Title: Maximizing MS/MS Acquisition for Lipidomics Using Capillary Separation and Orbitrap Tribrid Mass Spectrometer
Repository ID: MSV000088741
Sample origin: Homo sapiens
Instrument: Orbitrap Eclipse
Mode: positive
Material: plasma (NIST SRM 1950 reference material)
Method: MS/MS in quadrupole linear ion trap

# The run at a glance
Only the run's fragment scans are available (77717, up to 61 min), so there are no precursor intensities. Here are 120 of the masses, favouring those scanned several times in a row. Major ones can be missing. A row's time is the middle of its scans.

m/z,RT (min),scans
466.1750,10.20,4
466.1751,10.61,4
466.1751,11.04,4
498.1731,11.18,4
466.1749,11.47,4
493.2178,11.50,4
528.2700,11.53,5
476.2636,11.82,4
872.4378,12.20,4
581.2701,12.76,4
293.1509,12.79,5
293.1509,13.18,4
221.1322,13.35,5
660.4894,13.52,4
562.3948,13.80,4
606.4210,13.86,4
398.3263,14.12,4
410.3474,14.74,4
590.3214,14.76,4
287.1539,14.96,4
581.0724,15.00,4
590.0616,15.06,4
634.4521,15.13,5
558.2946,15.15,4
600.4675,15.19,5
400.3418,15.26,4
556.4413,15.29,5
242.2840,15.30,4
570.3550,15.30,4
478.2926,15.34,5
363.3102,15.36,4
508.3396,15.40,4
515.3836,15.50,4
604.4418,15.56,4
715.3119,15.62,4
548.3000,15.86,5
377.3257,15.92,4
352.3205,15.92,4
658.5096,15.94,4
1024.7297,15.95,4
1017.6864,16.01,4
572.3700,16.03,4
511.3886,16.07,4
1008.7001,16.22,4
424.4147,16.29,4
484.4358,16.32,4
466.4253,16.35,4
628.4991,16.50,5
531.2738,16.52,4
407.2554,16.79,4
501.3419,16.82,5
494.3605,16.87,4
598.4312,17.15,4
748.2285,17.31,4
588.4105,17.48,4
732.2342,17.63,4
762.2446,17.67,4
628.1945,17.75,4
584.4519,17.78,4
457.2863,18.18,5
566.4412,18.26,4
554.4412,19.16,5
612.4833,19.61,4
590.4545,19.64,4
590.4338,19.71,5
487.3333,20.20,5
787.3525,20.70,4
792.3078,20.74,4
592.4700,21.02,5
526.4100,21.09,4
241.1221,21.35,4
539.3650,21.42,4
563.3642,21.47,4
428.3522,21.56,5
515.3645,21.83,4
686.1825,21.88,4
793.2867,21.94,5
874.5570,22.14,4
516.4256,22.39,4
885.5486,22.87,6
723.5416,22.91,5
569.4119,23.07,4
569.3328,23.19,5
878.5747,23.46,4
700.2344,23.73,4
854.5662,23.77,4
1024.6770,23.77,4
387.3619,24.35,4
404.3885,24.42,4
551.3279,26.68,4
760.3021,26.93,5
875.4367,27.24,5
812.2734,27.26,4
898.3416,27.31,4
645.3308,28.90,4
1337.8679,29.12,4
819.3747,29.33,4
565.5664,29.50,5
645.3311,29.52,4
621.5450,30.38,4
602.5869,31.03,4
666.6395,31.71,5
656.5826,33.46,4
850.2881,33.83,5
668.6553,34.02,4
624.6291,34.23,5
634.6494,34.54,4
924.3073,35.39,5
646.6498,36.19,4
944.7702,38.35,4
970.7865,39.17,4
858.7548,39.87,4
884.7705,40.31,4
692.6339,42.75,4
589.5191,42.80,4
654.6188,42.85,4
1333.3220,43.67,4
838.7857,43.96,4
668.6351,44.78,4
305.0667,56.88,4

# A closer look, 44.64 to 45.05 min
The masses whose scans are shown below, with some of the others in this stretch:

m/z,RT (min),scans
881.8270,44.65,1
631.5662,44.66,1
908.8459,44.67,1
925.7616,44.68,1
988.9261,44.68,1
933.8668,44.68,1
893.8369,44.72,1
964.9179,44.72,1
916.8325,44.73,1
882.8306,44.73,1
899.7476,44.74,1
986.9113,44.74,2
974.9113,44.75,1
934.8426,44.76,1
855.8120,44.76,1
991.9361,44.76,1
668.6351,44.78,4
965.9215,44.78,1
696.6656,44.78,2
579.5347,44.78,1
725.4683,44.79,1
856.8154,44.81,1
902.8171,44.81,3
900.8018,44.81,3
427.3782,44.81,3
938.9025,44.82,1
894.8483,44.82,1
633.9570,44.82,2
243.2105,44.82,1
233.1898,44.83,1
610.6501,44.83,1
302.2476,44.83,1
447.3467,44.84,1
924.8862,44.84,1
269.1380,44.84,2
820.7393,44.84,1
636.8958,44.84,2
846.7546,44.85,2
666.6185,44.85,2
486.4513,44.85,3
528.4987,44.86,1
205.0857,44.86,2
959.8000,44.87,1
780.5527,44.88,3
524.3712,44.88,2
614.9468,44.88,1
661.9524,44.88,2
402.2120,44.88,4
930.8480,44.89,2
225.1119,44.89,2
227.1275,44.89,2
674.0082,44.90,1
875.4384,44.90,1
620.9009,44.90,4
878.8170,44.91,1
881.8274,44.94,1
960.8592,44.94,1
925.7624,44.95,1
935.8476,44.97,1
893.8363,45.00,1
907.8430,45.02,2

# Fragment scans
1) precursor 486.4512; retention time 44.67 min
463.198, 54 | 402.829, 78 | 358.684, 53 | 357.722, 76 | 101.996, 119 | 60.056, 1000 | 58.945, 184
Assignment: Ion formula probably C29H60NO4+.

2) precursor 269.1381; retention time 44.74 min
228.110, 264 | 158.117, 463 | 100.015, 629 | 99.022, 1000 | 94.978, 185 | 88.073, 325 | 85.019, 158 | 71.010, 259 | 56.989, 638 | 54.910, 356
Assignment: No formula scored well. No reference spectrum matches.

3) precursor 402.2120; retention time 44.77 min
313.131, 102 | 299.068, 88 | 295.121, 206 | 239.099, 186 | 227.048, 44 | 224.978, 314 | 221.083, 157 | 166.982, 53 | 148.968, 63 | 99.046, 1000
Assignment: Likely siloxane background ion. This scan alone may not settle the call.

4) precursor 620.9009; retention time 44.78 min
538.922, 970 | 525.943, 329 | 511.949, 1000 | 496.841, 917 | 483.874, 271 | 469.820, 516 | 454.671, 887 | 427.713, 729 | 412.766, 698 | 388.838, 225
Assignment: Likely inorganic or metal-containing ion.

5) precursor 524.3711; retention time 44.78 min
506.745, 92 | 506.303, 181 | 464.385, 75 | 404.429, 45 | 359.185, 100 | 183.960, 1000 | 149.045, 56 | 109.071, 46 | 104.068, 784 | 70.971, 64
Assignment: Ion formula probably C26H55NO7P+.

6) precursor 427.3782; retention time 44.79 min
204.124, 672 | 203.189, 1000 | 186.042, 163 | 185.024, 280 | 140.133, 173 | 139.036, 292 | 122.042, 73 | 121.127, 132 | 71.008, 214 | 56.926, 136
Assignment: The ion is C26H51O4+. This scan alone may not settle the call. Much of the strong signal is not assigned to this ion.

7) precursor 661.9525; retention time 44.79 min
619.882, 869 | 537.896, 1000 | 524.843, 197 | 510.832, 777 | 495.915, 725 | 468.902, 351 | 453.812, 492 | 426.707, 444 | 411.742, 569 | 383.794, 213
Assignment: Likely inorganic or metal-containing ion.

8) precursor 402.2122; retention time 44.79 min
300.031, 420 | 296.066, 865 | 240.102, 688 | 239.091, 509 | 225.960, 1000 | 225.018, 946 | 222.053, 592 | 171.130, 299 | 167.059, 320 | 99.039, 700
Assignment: Likely siloxane background ion. This scan alone may not settle the call.

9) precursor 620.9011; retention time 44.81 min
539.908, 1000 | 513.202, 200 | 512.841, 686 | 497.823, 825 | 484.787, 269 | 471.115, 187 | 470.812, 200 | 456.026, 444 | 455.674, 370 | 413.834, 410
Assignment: Likely inorganic or metal-containing ion.

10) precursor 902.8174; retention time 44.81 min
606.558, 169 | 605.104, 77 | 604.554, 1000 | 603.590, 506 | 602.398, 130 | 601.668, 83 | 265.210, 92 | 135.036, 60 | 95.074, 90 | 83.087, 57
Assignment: Ion formula probably C57H108NO6+.

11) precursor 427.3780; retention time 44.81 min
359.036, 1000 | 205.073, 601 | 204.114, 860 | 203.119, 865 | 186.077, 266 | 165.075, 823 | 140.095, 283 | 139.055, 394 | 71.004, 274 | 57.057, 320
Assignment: The ion is C26H51O4+. This scan alone may not settle the call. Much of the strong signal is not assigned to this ion.

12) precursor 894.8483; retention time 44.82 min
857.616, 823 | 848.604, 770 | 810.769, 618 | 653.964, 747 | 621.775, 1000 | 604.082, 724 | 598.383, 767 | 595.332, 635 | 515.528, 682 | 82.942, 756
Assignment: Ion formula probably C56H112NO6+. Much of the strong signal is not assigned to this ion.

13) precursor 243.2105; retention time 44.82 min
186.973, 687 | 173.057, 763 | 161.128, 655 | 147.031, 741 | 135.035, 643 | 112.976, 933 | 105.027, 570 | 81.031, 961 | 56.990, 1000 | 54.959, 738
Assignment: No formula scored well. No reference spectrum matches.

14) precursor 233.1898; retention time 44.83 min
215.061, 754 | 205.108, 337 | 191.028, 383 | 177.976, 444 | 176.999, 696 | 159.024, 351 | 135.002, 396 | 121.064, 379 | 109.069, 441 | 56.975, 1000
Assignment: No formula scored well. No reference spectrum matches.

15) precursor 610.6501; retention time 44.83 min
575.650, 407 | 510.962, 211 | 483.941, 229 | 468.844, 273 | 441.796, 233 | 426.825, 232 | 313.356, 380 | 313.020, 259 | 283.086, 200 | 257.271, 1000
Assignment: Ion formula probably C40H84NO2+.

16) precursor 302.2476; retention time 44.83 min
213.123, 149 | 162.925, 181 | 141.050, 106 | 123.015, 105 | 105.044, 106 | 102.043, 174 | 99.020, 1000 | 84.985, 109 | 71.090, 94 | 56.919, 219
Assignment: Ion formula probably C20H32NO+. Much of the strong signal is not assigned to this ion.

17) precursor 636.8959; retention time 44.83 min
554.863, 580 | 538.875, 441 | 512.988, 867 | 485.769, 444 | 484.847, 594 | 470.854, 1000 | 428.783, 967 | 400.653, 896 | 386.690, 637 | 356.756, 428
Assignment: Likely inorganic or metal-containing ion.

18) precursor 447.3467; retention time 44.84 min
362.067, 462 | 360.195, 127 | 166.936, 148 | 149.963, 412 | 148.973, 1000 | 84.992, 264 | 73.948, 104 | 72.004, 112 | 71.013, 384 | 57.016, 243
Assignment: Ion formula probably C28H47O4+. Much of the strong signal is not assigned to this ion.

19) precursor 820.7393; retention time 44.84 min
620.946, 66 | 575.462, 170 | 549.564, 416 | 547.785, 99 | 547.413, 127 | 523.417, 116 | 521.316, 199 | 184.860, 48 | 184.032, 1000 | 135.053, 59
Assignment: Ion formula probably C51H98NO6+.

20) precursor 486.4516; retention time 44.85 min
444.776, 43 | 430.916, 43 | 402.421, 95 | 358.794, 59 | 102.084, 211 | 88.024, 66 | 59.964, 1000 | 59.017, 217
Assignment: Ion formula probably C29H60NO4+. This scan alone may not settle the call. Much of the strong signal is not assigned to this ion.

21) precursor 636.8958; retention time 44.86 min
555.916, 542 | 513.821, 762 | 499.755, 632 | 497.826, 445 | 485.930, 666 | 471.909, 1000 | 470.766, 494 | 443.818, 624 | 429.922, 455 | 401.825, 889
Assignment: Likely inorganic or metal-containing ion.

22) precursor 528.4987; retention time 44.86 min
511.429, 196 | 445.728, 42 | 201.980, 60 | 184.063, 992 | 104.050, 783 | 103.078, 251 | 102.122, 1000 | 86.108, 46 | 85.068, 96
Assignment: Ion formula probably C32H66NO4+. Much of the strong signal is not assigned to this ion.

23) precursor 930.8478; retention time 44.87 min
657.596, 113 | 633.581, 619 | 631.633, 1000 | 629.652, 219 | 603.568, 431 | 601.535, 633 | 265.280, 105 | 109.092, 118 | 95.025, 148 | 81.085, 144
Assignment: Ion formula probably C59H112NO6+.

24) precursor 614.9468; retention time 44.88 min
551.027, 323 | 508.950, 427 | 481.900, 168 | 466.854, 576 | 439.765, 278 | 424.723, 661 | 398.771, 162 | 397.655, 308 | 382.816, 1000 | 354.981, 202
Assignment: Likely inorganic or metal-containing ion.

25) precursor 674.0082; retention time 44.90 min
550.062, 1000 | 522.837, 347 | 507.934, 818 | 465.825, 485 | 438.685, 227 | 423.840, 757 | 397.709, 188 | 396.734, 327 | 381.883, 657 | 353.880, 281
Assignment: Likely inorganic or metal-containing ion.

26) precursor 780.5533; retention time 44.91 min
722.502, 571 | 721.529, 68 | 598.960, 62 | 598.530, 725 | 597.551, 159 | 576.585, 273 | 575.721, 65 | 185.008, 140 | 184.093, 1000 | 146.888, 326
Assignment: Ion formula probably C44H79NO8P+.

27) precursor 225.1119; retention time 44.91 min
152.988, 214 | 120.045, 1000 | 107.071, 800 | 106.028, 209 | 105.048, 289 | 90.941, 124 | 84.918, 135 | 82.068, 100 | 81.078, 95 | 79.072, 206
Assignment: The ion is C12H17O4+. This scan alone may not settle the call. Much of the strong signal is not assigned to this ion.

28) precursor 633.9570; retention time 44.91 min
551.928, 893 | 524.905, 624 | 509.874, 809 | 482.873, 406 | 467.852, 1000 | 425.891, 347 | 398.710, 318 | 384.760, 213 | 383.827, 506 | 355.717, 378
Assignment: Likely inorganic or metal-containing ion.

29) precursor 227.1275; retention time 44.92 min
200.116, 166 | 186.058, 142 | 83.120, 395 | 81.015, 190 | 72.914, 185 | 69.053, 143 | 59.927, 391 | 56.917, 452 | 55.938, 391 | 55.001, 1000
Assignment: The ion is C12H19O4+. This scan alone may not settle the call. Much of the strong signal is not assigned to this ion.

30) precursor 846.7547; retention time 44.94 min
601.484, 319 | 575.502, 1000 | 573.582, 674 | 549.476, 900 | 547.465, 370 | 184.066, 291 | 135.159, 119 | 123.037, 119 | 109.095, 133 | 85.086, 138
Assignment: The ion is C53H100NO6+.

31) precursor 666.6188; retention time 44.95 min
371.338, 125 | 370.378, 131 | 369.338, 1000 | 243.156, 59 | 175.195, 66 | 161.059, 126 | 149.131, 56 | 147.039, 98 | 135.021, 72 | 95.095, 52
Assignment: The ion is C45H80NO2+. Class: Steroids and steroid derivatives. This scan alone may not settle the call.
Fragment ions: 161.059 C10H9O2+ | 369.338 C26H43N+•

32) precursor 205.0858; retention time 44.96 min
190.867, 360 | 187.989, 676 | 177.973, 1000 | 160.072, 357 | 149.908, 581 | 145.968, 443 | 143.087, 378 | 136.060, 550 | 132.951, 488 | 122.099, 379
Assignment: Ion formula probably C12H13O3+. Much of the strong signal is not assigned to this ion.

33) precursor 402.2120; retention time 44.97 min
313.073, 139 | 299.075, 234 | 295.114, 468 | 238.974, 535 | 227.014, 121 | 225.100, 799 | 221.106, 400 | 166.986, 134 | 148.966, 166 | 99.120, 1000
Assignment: Likely siloxane background ion. This scan alone may not settle the call.

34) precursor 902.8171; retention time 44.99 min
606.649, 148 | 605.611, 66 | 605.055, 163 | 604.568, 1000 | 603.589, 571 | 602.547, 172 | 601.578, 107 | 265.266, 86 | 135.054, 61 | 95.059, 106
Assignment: Ion formula probably C57H108NO6+.

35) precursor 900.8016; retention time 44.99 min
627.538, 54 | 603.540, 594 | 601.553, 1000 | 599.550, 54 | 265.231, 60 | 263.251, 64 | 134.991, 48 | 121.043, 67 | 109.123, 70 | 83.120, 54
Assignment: The ion is C57H106NO6+. Class: Glycerolipids.
Fragment ions: 601.553 C40H73O3+

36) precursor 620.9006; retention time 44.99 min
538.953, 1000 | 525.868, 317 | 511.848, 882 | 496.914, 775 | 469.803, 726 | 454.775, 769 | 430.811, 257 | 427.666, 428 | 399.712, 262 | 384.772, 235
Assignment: Likely inorganic or metal-containing ion.

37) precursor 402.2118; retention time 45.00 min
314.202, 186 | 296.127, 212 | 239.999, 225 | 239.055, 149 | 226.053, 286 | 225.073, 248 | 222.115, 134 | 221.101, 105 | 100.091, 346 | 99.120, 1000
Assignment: Likely siloxane background ion. This scan alone may not settle the call.

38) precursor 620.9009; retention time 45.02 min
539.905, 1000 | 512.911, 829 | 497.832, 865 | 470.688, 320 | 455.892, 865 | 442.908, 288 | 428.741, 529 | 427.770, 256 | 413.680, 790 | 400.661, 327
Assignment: Likely inorganic or metal-containing ion.

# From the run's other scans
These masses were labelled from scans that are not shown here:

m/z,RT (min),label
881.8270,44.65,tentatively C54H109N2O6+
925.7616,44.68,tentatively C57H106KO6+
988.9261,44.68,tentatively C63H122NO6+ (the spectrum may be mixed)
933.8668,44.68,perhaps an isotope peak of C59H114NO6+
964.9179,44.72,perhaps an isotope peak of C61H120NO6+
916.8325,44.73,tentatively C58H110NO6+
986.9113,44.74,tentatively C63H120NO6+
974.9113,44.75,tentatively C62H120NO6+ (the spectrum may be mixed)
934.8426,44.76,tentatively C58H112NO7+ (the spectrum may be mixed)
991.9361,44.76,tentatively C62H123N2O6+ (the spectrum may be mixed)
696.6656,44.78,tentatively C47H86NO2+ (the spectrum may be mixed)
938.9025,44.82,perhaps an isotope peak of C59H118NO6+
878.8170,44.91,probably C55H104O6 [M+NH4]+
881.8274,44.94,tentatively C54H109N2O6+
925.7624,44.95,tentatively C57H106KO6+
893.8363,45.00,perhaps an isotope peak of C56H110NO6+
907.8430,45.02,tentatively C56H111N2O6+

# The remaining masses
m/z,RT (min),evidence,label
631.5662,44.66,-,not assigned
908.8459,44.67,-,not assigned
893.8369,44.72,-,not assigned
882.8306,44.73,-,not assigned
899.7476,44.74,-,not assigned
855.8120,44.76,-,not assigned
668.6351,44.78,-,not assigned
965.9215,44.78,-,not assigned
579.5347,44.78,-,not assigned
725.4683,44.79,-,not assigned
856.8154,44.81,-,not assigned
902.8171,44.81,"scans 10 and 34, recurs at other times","tentatively C57H108NO6+ (perhaps background, or a peak's tail)"
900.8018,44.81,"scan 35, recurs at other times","C57H106NO6+ (perhaps background, or a peak's tail)"
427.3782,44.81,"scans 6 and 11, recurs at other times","probably C26H51O4+ (the spectrum may be mixed) (perhaps background, or a peak's tail)"
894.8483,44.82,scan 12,tentatively C56H112NO6+ (the spectrum may be mixed)
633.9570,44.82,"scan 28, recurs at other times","probably an inorganic or metal-containing ion (perhaps background, or a peak's tail)"
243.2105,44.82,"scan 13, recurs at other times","not assigned (perhaps background, or a peak's tail)"
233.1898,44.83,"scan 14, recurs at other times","not assigned (perhaps background, or a peak's tail)"
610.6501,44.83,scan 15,tentatively C40H84NO2+
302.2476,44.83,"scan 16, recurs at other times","tentatively C20H32NO+ (the spectrum may be mixed) (perhaps background, or a peak's tail)"
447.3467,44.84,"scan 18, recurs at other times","tentatively C28H47O4+ (the spectrum may be mixed) (perhaps background, or a peak's tail)"
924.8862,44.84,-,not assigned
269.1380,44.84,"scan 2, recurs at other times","not assigned (perhaps background, or a peak's tail)"
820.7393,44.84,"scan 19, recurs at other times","tentatively C51H98NO6+ (perhaps background, or a peak's tail)"
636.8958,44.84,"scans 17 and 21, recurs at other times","probably an inorganic or metal-containing ion (perhaps background, or a peak's tail)"
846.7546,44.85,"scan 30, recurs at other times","probably C53H100NO6+ (perhaps background, or a peak's tail)"
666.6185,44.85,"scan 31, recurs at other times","probably C45H80NO2+ (perhaps background, or a peak's tail)"
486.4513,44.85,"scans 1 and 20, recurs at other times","tentatively C29H60NO4+ (perhaps background, or a peak's tail)"
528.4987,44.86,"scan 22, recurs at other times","tentatively C32H66NO4+ (the spectrum may be mixed) (perhaps background, or a peak's tail)"
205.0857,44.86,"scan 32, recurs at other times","tentatively C12H13O3+ (the spectrum may be mixed) (perhaps background, or a peak's tail)"
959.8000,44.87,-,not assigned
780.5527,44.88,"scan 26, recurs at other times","tentatively C44H79NO8P+ (perhaps background, or a peak's tail)"
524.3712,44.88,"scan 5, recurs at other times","tentatively C26H55NO7P+ (perhaps background, or a peak's tail)"
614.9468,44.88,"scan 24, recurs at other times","probably an inorganic or metal-containing ion (perhaps background, or a peak's tail)"
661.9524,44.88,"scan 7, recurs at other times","probably an inorganic or metal-containing ion (perhaps background, or a peak's tail)"
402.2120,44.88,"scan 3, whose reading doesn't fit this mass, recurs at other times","not assigned (perhaps background, or a peak's tail)"
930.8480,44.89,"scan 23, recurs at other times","tentatively C59H112NO6+ (perhaps background, or a peak's tail)"
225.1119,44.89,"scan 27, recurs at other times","probably C12H17O4+ (the spectrum may be mixed) (perhaps background, or a peak's tail)"
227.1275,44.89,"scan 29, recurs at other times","probably C12H19O4+ (the spectrum may be mixed) (perhaps background, or a peak's tail)"
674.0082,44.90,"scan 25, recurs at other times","probably an inorganic or metal-containing ion (perhaps background, or a peak's tail)"
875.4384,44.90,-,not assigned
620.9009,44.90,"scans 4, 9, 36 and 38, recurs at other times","probably an inorganic or metal-containing ion (perhaps background, or a peak's tail)"
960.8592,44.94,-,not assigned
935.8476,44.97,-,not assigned